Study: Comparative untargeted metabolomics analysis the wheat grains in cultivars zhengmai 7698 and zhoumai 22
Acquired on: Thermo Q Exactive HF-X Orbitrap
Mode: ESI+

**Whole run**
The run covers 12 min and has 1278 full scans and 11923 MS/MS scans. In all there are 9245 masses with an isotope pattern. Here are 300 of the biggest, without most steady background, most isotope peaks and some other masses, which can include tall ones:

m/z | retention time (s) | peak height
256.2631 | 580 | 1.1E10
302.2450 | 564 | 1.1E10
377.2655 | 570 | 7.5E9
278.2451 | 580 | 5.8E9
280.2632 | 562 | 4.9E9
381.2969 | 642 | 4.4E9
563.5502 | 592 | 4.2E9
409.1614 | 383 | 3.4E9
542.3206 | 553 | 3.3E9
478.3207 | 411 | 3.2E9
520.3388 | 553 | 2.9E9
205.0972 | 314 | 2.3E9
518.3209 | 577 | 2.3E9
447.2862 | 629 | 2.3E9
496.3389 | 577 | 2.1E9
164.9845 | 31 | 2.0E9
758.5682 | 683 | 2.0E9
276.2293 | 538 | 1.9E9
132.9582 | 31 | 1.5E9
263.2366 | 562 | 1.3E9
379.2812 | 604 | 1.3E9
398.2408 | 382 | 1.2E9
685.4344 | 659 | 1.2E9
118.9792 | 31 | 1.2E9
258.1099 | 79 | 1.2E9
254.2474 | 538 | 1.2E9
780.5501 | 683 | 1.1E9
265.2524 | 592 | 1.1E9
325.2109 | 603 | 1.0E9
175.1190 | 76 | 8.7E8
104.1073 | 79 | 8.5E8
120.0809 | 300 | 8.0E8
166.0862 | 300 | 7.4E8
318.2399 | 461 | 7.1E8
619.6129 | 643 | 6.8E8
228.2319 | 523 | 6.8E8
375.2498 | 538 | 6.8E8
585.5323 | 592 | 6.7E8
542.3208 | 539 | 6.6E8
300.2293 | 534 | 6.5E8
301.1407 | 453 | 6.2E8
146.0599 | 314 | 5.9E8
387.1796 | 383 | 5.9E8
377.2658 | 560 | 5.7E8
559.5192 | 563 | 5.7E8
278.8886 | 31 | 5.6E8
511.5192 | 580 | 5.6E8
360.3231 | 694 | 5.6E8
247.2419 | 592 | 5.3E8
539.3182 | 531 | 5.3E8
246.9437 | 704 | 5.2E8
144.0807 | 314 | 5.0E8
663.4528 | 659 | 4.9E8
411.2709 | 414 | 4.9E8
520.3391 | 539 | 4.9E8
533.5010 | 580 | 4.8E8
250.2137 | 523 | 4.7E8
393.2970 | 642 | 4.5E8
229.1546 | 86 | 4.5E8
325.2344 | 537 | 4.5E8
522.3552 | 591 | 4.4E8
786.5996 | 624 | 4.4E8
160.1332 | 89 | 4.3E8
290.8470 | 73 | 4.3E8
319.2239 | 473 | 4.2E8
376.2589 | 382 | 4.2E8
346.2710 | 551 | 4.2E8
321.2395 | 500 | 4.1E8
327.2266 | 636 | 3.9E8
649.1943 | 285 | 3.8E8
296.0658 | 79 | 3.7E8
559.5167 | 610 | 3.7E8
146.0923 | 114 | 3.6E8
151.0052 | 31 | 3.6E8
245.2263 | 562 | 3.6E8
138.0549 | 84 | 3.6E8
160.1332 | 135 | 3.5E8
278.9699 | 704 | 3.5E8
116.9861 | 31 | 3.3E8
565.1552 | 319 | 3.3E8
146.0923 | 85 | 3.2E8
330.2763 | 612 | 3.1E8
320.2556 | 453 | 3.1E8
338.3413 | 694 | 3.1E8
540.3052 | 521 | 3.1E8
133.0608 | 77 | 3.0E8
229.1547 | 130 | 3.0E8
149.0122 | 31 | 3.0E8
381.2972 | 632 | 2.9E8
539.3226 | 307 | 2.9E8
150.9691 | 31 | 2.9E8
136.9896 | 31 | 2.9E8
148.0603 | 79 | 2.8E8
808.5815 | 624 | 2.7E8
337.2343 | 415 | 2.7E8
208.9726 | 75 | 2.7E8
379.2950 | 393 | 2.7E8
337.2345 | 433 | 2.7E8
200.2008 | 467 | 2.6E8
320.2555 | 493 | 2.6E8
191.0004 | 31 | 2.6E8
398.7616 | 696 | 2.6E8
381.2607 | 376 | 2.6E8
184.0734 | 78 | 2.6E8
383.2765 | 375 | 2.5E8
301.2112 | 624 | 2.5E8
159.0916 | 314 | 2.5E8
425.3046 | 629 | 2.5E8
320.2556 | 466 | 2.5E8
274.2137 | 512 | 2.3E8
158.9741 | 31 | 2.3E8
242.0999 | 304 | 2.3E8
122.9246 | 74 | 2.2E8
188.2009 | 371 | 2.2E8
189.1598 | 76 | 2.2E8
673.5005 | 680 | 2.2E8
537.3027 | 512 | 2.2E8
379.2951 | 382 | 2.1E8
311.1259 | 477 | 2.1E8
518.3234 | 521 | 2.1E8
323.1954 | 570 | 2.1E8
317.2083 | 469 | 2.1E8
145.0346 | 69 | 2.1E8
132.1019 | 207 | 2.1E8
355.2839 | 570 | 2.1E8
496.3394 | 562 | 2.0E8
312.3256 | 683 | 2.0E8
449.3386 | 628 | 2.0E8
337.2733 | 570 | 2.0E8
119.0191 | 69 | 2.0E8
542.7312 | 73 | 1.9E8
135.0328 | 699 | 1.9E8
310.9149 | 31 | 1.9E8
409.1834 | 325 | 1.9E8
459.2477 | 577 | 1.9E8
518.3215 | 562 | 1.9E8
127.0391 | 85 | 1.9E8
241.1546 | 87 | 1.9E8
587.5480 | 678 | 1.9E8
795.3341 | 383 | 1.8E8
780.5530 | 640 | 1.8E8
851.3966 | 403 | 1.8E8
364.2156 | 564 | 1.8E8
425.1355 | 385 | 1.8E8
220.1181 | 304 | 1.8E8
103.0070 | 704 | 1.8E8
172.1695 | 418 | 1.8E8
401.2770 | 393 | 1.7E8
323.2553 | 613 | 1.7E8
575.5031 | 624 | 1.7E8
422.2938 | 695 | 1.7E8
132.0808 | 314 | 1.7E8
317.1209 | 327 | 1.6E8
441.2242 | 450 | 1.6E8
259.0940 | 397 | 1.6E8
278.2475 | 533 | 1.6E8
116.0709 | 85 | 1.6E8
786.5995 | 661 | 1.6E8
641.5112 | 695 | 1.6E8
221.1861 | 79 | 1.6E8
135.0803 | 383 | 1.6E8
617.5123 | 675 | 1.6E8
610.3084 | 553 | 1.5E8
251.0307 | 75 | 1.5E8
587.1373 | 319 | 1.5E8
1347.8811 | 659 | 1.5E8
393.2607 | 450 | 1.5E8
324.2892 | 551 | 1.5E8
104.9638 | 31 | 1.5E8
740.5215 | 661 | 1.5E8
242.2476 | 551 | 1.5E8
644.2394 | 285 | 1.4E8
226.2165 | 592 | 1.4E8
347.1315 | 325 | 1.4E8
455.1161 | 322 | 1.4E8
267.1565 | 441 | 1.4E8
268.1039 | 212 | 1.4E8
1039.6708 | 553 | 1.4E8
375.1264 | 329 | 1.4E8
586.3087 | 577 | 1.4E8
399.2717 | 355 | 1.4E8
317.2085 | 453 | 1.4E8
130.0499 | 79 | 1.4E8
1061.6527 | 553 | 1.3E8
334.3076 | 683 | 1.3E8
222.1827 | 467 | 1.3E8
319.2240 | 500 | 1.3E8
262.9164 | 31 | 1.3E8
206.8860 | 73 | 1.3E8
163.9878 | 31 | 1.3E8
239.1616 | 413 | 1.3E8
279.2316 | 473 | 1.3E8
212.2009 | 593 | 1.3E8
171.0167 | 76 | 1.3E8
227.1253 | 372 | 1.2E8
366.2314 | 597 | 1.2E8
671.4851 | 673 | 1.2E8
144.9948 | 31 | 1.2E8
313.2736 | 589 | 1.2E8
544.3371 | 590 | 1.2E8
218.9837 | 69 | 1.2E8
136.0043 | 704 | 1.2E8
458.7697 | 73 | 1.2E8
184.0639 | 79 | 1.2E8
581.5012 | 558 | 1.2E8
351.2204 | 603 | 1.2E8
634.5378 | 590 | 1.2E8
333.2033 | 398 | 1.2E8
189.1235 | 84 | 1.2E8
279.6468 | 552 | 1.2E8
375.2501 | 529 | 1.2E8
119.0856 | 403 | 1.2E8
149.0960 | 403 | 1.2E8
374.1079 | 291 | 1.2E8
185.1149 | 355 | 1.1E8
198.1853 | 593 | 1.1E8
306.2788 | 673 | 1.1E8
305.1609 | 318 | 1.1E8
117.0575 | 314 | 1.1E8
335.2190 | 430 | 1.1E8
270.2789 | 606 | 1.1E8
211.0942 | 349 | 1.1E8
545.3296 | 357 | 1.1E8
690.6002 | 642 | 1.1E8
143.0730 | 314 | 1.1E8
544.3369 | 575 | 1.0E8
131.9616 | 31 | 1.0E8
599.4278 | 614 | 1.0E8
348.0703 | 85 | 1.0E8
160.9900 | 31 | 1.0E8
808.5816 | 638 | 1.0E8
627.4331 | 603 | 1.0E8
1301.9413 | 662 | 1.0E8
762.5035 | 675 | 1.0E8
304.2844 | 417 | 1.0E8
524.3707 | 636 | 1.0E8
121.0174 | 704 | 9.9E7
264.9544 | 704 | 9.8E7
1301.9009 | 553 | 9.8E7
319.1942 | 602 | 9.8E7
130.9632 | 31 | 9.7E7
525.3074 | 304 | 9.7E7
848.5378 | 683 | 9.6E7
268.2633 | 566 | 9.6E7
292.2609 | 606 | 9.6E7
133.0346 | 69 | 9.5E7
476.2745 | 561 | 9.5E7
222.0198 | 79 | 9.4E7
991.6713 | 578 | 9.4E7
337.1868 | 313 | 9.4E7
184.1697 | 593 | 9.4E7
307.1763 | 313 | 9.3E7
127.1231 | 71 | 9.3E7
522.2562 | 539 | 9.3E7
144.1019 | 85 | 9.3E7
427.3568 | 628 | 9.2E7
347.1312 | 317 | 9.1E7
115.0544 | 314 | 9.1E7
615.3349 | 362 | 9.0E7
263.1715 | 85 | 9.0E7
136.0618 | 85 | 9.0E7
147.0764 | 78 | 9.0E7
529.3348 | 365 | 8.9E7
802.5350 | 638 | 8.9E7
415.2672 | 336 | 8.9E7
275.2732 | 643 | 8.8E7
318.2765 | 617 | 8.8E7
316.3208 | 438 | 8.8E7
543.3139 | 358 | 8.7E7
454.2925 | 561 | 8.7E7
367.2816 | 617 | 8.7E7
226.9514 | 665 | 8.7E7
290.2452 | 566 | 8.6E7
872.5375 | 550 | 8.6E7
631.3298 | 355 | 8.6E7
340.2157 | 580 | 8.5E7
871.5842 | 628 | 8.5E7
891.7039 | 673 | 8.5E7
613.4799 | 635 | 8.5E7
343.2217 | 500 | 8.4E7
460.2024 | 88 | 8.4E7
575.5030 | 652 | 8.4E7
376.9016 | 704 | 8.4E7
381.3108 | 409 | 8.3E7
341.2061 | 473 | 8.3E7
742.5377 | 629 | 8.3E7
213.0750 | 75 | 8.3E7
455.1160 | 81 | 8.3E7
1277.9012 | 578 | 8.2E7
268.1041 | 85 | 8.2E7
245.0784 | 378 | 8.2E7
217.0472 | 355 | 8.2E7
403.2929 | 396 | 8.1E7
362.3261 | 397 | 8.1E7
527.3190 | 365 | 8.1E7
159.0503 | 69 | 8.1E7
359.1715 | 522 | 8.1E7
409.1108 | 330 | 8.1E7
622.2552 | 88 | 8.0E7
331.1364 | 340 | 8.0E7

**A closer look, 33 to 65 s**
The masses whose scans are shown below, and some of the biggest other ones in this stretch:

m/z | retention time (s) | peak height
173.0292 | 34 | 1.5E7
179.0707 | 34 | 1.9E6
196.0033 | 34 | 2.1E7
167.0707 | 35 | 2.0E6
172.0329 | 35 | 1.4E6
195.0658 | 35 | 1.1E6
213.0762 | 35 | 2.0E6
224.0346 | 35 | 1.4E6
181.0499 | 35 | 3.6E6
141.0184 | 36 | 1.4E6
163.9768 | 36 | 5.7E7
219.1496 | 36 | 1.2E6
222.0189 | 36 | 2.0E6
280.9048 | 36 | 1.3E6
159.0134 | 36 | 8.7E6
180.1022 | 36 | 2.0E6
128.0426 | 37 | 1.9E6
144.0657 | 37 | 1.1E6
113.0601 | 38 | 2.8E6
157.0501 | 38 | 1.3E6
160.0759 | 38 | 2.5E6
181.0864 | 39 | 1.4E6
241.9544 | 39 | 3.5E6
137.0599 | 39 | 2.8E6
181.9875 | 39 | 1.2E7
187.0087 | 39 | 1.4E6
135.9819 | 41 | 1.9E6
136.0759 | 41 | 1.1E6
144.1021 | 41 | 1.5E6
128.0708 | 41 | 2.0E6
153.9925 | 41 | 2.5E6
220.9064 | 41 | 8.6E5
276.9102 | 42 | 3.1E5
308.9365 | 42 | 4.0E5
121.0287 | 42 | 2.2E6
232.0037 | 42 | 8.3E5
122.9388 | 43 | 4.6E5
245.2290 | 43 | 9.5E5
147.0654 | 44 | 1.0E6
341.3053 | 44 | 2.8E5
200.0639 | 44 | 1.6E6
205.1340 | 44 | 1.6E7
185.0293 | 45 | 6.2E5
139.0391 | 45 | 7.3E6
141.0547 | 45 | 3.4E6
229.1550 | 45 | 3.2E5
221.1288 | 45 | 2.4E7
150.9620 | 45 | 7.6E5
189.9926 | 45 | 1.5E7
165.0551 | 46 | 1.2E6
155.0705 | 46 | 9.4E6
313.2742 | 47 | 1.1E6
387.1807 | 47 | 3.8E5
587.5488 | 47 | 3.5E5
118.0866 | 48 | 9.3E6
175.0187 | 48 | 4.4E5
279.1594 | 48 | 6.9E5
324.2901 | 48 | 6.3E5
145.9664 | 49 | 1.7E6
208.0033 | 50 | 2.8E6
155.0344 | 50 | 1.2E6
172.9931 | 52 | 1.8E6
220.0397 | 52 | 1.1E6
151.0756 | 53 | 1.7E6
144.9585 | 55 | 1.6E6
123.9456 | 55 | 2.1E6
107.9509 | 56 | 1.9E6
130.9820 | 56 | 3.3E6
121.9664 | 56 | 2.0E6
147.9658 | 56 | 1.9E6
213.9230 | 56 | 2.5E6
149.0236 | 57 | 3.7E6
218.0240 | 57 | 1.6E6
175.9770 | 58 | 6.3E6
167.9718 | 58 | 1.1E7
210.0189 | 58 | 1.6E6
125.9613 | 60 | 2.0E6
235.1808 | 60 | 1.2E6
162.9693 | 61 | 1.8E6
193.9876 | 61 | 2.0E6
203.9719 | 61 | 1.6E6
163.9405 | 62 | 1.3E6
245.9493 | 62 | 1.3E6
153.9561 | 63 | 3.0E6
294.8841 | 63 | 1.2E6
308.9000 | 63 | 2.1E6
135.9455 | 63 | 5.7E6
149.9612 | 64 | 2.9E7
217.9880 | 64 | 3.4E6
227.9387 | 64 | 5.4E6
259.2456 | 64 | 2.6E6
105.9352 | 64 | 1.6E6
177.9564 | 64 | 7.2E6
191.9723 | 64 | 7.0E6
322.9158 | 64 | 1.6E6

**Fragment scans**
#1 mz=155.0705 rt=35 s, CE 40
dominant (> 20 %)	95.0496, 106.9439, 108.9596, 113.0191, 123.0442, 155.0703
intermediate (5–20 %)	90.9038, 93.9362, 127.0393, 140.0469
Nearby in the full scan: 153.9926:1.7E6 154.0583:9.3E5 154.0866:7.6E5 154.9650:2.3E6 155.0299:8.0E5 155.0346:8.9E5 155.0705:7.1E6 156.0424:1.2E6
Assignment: Composition C8H11O3+; not identified further. Possibly formed in the source. Estimated probability 1.00.
Assigned peaks:
  155.0703: C8H11O3+ precursor
  140.0469: C7H8O3+•
  127.0393: C6H7O3+ loss of C2H4
  123.0442: C7H7O2+ loss of CH4O
  95.0496: C6H7O+ loss of C2H4O2

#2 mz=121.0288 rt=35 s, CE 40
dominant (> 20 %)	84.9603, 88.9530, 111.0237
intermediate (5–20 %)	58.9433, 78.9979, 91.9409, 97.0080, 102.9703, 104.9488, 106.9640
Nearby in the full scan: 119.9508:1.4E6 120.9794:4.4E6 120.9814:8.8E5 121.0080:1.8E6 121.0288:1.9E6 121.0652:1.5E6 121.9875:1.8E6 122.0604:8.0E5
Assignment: Best ion formula, uncertain: C7H5O2+. This ion alone may not settle the call. Some main peaks are unassigned, so the spectrum may be mixed. The spectrum may be mixed.

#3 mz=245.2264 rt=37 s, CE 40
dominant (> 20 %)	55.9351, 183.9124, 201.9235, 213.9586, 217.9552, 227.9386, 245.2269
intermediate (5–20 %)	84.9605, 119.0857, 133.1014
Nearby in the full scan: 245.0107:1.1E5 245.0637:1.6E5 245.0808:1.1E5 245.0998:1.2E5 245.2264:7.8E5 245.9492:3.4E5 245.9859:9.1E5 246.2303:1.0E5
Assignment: Best ion formula, uncertain: C18H29+. This ion alone may not settle the call. Some main peaks are unassigned, so the spectrum may be mixed. The spectrum may be mixed.

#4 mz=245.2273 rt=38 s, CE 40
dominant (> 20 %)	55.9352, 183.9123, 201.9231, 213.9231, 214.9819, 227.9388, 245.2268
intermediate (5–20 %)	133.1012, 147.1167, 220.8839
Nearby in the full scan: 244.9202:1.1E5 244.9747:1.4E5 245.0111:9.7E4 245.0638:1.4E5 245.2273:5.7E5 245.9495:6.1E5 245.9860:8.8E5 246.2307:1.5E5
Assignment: Small ions: 147.1167 C11H15+, 133.1012 C10H13+. The spectrum may be mixed.

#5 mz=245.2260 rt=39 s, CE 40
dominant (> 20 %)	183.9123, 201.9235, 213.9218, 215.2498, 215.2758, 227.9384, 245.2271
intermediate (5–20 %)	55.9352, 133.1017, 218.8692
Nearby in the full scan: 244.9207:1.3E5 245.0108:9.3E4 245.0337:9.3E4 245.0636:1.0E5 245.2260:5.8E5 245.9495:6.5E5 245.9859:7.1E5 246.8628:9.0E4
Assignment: Composition C18H29+; not identified further. This ion alone may not settle the call. Some main peaks are unassigned, so the spectrum may be mixed. The spectrum may be mixed.

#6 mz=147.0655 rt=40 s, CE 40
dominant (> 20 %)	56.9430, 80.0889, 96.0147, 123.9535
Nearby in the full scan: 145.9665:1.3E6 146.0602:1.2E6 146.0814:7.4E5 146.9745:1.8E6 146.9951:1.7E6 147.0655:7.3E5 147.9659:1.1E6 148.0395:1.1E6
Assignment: Composition C6H11O4+; not identified further. Some main peaks are unassigned, so the spectrum may be mixed. The spectrum may be mixed.

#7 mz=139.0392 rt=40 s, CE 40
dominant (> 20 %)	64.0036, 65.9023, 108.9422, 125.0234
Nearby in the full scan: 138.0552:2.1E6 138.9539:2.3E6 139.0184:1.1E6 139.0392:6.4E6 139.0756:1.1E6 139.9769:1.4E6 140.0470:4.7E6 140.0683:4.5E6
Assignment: Best ion formula, uncertain: C7H7O3+. This scan alone may not settle the call. Some main peaks are unassigned, so the spectrum may be mixed. The spectrum may be mixed.

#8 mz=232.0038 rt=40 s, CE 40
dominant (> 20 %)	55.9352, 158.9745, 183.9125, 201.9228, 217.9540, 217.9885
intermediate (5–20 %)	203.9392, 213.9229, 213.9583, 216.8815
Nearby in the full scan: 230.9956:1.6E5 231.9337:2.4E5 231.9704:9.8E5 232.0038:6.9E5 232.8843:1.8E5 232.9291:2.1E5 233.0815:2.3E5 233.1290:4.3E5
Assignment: Likely inorganic or metal-containing ion. Estimated probability 0.80. The spectrum may be mixed.

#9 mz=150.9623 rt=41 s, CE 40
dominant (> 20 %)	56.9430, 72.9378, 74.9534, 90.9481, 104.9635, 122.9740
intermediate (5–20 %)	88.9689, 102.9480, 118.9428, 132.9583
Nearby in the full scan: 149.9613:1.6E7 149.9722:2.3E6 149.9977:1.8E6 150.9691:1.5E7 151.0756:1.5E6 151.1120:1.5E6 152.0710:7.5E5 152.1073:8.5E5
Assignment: Likely inorganic or metal-containing ion. Estimated probability 0.80. The spectrum may be mixed.

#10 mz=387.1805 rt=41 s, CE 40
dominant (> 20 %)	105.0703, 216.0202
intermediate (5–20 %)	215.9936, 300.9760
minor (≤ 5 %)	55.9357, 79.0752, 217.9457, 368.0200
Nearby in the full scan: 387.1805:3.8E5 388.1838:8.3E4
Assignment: [M+H]+ of C22H26O6; best candidate, uncertain: Cc1ccc(C2OC3COC(c4ccc(C)cc4)OC3C(C(O)CO)O2)cc1. This scan alone may not settle the call. Estimated probability 0.54.
Assigned peaks:
  105.0703: C8H9+
Possible structures for C22H26O6 [M+H]+ (probability):
  Cc1ccc(C2OC3COC(c4ccc(C)cc4)OC3C(C(O)CO)O2)cc1 (0.54)
  other (0.46)

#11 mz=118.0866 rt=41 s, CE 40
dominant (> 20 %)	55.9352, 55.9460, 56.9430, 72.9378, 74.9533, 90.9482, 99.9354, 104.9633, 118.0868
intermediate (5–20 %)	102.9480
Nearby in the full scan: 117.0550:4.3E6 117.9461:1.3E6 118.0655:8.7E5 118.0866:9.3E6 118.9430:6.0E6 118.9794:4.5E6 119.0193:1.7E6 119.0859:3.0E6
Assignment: Likely inorganic or metal-containing ion. This scan alone may not settle the call. Estimated probability 0.78.

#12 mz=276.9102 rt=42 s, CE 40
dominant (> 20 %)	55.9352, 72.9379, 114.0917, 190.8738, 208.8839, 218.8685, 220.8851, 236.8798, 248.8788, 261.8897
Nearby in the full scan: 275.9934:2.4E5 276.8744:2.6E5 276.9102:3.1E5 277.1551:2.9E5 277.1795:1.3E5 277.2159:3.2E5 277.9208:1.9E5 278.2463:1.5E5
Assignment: Likely inorganic or metal-containing ion. Estimated probability 0.80. The spectrum may be mixed.

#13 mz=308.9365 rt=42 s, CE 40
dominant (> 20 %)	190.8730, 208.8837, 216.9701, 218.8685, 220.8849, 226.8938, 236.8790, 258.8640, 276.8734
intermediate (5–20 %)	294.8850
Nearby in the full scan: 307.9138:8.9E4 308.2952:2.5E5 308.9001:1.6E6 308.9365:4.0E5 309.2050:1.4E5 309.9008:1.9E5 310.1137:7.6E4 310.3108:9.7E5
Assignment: Likely inorganic or metal-containing ion. Estimated probability 0.80. The spectrum may be mixed.

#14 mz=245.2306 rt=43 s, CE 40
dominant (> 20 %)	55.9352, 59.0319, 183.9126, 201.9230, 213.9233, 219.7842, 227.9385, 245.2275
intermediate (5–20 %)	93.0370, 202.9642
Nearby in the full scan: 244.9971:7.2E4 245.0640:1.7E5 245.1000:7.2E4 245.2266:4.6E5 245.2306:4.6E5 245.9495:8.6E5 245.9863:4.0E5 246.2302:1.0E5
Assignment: Not annotated. The spectrum may be mixed.

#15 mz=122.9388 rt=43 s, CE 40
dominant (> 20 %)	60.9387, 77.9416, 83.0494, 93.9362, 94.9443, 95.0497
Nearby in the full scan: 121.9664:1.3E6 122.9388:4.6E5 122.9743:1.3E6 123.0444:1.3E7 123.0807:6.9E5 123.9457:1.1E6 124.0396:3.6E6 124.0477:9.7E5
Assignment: Likely inorganic or metal-containing ion. Estimated probability 0.80. The spectrum may be mixed.

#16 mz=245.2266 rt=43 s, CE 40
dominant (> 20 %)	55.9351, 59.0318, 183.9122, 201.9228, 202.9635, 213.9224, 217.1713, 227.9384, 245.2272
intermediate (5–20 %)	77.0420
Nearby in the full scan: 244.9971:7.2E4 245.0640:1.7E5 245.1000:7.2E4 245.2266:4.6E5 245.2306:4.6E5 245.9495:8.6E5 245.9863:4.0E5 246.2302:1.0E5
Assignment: Composition C18H29+; not identified further. This ion alone may not settle the call. Some main peaks are unassigned, so the spectrum may be mixed. The spectrum may be mixed.

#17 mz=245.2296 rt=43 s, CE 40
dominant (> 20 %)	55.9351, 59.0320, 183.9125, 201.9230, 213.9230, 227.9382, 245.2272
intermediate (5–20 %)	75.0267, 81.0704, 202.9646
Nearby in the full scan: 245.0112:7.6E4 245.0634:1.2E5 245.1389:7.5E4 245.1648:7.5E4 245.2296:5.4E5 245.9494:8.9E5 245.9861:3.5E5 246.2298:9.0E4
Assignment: Unknown. The spectrum may be mixed.

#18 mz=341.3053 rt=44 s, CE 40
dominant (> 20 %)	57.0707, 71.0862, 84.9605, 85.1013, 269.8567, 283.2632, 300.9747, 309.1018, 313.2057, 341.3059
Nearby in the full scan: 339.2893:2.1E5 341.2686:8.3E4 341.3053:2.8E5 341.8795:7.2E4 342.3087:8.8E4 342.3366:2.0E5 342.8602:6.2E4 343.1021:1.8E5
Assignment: Composition C21H41O3+; not identified further. Estimated probability 0.97.
Assigned peaks:
  341.3059: C21H41O3+ precursor
  283.2632: C18H35O2+ loss of C3H6O
  85.1013: C6H13+
  71.0862: C5H11+
  57.0707: C4H9+

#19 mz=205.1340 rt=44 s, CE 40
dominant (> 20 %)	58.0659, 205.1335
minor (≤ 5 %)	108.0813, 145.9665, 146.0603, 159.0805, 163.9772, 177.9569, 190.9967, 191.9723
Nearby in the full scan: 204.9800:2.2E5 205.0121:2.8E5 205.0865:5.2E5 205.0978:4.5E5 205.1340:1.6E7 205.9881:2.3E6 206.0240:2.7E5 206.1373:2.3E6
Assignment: Likely formula C12H16N2O ([M+H]+, ion C12H17N2O+). Estimated probability 0.93.
Assigned peaks:
  205.1335: C12H17N2O+ precursor
  58.0659: C3H8N+
Possible structures for C12H16N2O [M+H]+ (probability):
  N-Methylcytisine, CN1CC2CC(C1)c1cccc(=O)n1C2 (0.49)
  other (0.51)

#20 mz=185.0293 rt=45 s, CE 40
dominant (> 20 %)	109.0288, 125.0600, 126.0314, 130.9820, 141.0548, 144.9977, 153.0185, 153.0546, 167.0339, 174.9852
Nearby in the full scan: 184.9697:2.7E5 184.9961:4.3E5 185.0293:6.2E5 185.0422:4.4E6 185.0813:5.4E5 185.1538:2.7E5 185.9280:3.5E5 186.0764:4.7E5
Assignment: Unassigned. The spectrum may be mixed.

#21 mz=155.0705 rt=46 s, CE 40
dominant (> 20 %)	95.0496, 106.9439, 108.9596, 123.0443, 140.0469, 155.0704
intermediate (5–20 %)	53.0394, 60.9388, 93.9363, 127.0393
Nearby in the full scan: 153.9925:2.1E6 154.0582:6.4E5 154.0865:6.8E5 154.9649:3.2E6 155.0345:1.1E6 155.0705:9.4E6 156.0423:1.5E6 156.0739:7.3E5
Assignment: Composition C8H11O3+; not identified further. Possibly formed in the source. Estimated probability 1.00.
Assigned peaks:
  155.0704: C8H11O3+ precursor
  140.0469: C7H8O3+•
  127.0393: C6H7O3+ loss of C2H4
  123.0443: C7H7O2+ loss of CH4O
  95.0496: C6H7O+ loss of C2H4O2
  53.0394: C4H5+

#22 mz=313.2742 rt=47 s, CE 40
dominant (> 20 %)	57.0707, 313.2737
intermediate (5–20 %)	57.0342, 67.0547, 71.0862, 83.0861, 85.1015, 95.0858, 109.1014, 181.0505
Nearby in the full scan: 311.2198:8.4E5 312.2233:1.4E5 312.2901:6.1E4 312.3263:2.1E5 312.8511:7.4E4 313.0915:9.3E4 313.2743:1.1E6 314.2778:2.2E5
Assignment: Composition C19H37O3+; not identified further. Estimated probability 1.00. Likely class: Glycerolipids.
Assigned peaks:
  313.2737: C19H37O3+ precursor
  109.1014: C8H13+
  95.0858: C7H11+
  85.1015: C6H13+
  83.0861: C6H11+
  71.0862: C5H11+
  67.0547: C5H7+
  57.0707: C4H9+
  57.0342: C3H5O+

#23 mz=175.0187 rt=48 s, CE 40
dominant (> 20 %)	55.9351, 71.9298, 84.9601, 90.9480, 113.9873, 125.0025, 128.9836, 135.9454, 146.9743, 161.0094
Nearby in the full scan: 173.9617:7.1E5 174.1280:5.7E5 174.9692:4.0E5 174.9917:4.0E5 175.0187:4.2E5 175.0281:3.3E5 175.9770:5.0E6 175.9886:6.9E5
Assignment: Likely inorganic or metal-containing ion. Estimated probability 0.80. The spectrum may be mixed.

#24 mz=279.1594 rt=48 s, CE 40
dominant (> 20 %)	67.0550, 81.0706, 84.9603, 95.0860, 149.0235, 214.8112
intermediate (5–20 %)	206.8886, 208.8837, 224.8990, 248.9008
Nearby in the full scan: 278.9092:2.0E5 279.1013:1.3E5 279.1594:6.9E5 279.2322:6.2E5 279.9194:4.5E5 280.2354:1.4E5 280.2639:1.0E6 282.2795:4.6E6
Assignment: Composition C16H23O4+; not identified further. Estimated probability 0.98.
Assigned peaks:
  149.0235: C8H5O3+
  95.0860: C7H11+
  81.0706: C6H9+
  67.0550: C5H7+

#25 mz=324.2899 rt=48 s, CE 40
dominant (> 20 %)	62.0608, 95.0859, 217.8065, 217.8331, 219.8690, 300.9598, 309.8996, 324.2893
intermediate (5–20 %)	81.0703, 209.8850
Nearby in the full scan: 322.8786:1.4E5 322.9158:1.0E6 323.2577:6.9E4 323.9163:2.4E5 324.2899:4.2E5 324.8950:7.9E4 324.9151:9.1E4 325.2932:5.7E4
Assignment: [M+H]+ of NAE 18:2, C20H37NO2 (rule-based lipid annotation). The chain is known only by its carbons and double bonds.
Assigned peaks:
  324.2893: C20H38NO2+ precursor
  95.0859: C7H11+
  81.0703: C6H9+
  62.0608: C2H8NO+

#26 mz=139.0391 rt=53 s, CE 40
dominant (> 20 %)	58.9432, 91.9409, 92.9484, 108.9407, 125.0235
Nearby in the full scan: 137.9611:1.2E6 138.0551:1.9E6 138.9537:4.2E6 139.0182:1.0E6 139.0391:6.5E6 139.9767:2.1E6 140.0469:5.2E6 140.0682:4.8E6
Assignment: Best ion formula, uncertain: C7H7O3+. This scan alone may not settle the call. Some main peaks are unassigned, so the spectrum may be mixed. The spectrum may be mixed.

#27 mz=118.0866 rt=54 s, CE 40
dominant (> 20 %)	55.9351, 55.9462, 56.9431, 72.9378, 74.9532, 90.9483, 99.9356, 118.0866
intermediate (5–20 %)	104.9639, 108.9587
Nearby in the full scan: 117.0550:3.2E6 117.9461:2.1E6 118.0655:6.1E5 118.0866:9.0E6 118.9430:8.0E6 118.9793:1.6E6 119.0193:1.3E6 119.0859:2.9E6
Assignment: Likely inorganic or metal-containing ion. Estimated probability 0.80.

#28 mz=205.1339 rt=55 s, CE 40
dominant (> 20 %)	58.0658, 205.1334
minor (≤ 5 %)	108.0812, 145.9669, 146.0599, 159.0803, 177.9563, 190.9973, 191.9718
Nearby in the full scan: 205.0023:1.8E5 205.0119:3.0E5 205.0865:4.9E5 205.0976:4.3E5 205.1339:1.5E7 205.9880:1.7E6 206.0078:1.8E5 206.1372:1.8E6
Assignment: Likely formula C12H16N2O ([M+H]+, ion C12H17N2O+). Estimated probability 0.93.
Assigned peaks:
  205.1334: C12H17N2O+ precursor
  58.0658: C3H8N+
Possible structures for C12H16N2O [M+H]+ (probability):
  N-Methylcytisine, CN1CC2CC(C1)c1cccc(=O)n1C2 (0.49)
  other (0.51)

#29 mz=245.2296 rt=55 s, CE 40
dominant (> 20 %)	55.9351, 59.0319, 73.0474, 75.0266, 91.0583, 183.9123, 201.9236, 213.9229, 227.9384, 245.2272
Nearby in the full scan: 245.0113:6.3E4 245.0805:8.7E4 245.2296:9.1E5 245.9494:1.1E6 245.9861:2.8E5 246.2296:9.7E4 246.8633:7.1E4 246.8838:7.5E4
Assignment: No annotation. The spectrum may be mixed.

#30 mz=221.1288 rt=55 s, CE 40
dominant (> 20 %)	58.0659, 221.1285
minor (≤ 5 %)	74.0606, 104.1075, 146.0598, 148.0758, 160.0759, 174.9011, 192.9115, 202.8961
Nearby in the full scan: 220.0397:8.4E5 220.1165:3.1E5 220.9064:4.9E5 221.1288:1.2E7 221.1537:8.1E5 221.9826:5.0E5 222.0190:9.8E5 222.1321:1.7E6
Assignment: Likely formula C12H16N2O2 ([M+H]+, ion C12H17N2O2+). Estimated probability 0.81.
Assigned peaks:
  221.1285: C12H17N2O2+ precursor
  160.0759: C10H10NO+ loss of C2H7NO
  148.0758: C9H10NO+ loss of C3H7NO
  58.0659: C3H8N+
Possible structures for C12H16N2O2 [M+H]+ (probability):
  O=c1cccc2n1CC1CC2CN(CO)C1 (0.46)
  C[N+]1([O-])CC2CC(C1)c1cccc(=O)n1C2 (0.03)
  other (0.51)

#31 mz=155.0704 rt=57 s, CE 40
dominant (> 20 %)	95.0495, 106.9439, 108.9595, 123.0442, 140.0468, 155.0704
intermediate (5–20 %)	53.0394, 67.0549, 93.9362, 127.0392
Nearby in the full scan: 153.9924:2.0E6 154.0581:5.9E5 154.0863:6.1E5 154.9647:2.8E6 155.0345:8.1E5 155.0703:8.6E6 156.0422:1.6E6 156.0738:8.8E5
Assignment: Composition C8H11O3+; not identified further. Possibly formed in the source. Estimated probability 1.00.
Assigned peaks:
  155.0704: C8H11O3+ precursor
  140.0468: C7H8O3+•
  127.0392: C6H7O3+ loss of C2H4
  123.0442: C7H7O2+ loss of CH4O
  95.0495: C6H7O+ loss of C2H4O2
  67.0549: C5H7+ loss of C3H4O3
  53.0394: C4H5+

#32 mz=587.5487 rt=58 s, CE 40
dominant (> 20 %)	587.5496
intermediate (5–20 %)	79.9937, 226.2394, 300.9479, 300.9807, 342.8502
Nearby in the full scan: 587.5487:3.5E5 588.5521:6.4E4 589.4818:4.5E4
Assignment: Best ion formula, uncertain: C36H72N2NaO2+. This ion alone may not settle the call.

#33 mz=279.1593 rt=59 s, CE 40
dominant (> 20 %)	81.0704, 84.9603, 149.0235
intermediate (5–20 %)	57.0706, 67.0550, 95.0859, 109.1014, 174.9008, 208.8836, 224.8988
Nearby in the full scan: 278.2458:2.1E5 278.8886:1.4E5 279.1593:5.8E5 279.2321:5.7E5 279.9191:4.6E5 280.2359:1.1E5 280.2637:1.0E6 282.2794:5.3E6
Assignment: Composition C16H23O4+; not identified further. Estimated probability 0.99. Likely class: Benzene and substituted derivatives.
Assigned peaks:
  149.0235: C8H5O3+
  109.1014: C8H13+
  95.0859: C7H11+
  81.0704: C6H9+
  67.0550: C5H7+
  57.0706: C4H9+
Possible structures for C16H22O4 [M+H]+ (probability):
  Dibutyl phthalate, CCCCOC(=O)c1ccccc1C(=O)OCCCC (0.10)
  Diisobutyl phthalate, CC(C)COC(=O)c1ccccc1C(=O)OCC(C)C (0.03)
  other (0.87)

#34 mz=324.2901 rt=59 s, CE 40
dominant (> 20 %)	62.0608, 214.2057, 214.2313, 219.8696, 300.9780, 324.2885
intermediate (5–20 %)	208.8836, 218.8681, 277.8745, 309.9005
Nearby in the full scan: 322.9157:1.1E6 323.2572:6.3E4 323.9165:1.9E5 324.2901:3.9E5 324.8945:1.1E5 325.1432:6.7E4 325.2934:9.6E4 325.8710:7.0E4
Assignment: [M+H]+ of NAE 18:2, C20H37NO2 (rule-based lipid annotation).
Assigned peaks:
  324.2885: C20H38NO2+ precursor
  62.0608: C2H8NO+

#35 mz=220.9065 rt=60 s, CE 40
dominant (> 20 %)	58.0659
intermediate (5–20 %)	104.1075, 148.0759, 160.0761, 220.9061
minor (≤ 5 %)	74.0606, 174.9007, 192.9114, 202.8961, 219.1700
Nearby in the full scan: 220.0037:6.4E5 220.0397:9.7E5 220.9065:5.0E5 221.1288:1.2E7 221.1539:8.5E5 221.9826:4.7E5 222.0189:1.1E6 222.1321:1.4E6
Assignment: No confident match or formula. The spectrum may be mixed.

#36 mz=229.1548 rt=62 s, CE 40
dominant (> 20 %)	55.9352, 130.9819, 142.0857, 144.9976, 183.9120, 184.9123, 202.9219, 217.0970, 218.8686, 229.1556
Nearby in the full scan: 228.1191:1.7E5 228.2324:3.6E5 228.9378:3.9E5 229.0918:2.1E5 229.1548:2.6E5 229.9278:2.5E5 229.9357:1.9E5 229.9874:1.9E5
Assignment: Best ion formula, uncertain: C11H21N2O3+. This spectrum alone may not be enough to confirm it. Some main peaks are unassigned, so the spectrum may be mixed. The spectrum may be mixed.

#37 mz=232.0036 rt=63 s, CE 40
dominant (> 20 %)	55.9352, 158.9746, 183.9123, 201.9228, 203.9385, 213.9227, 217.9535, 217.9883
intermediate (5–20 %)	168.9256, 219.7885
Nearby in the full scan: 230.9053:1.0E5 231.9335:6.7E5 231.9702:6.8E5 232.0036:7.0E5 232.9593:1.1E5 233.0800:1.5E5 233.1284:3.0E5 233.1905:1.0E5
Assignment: Likely inorganic or metal-containing ion. Estimated probability 0.80. The spectrum may be mixed.

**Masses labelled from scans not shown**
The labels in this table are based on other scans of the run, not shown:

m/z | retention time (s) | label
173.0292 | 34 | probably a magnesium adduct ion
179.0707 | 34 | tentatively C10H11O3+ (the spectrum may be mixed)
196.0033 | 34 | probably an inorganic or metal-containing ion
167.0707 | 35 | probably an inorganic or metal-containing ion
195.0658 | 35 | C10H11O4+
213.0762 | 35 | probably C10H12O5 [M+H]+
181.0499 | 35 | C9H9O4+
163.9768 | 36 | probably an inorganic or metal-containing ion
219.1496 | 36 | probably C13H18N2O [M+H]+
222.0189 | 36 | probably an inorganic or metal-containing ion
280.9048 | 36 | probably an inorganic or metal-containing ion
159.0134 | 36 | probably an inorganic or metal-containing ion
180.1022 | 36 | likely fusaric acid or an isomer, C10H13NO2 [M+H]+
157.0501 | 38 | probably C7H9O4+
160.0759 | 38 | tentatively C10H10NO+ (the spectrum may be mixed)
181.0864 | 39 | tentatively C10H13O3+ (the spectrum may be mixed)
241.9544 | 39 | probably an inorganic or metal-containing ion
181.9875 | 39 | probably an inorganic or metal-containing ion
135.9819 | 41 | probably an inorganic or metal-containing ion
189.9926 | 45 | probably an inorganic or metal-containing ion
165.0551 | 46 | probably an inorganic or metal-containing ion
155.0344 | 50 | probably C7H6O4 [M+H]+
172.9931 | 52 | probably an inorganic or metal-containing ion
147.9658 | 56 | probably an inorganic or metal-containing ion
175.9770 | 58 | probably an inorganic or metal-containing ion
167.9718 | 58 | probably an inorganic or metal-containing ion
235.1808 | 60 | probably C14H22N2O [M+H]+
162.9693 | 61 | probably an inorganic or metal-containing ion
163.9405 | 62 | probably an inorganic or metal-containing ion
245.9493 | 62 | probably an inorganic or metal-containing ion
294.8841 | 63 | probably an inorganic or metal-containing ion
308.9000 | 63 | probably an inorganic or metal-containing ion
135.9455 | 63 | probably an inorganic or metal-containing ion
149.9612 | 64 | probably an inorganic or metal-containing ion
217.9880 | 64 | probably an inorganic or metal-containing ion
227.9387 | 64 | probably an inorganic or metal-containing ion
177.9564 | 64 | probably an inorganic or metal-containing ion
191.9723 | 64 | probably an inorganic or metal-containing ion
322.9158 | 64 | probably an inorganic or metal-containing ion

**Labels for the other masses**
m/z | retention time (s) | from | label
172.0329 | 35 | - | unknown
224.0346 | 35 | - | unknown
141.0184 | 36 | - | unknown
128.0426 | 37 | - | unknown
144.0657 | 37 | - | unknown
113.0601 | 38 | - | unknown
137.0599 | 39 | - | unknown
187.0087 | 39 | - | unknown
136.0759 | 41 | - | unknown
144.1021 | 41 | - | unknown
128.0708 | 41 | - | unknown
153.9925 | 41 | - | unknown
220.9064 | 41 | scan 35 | unknown
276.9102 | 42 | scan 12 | probably an inorganic or metal-containing ion
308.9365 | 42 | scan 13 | probably an inorganic or metal-containing ion
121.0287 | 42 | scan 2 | tentatively C7H5O2+ (the spectrum may be mixed)
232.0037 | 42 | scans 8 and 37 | probably an inorganic or metal-containing ion
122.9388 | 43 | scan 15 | probably an inorganic or metal-containing ion
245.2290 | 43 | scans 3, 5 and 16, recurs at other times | tentatively C18H29+ (the spectrum may be mixed) (perhaps background, or a peak's tail)
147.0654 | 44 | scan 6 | probably C6H11O4+ (the spectrum may be mixed)
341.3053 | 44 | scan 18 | C21H41O3+
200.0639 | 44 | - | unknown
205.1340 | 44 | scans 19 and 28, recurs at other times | probably C12H16N2O [M+H]+ (perhaps background, or a peak's tail)
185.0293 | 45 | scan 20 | unknown
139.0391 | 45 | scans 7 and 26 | tentatively C7H7O3+ (the spectrum may be mixed)
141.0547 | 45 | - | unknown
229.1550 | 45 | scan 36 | tentatively C11H21N2O3+ (the spectrum may be mixed)
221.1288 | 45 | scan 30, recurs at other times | probably C12H16N2O2 [M+H]+ (perhaps background, or a peak's tail)
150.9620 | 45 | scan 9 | probably an inorganic or metal-containing ion
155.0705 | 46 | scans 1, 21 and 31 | C8H11O3+
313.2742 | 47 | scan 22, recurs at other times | C19H37O3+ (perhaps background, or a peak's tail)
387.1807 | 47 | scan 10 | tentatively Cc1ccc(C2OC3COC(c4ccc(C)cc4)OC3C(C(O)CO)O2)cc1, C22H26O6 [M+H]+
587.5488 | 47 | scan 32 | tentatively C36H72N2NaO2+
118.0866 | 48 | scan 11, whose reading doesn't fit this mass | unknown
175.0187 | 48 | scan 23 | probably an inorganic or metal-containing ion
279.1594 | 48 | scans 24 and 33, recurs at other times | C16H23O4+ (perhaps background, or a peak's tail)
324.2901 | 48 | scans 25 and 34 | NAE 18:2, C20H37NO2 [M+H]+
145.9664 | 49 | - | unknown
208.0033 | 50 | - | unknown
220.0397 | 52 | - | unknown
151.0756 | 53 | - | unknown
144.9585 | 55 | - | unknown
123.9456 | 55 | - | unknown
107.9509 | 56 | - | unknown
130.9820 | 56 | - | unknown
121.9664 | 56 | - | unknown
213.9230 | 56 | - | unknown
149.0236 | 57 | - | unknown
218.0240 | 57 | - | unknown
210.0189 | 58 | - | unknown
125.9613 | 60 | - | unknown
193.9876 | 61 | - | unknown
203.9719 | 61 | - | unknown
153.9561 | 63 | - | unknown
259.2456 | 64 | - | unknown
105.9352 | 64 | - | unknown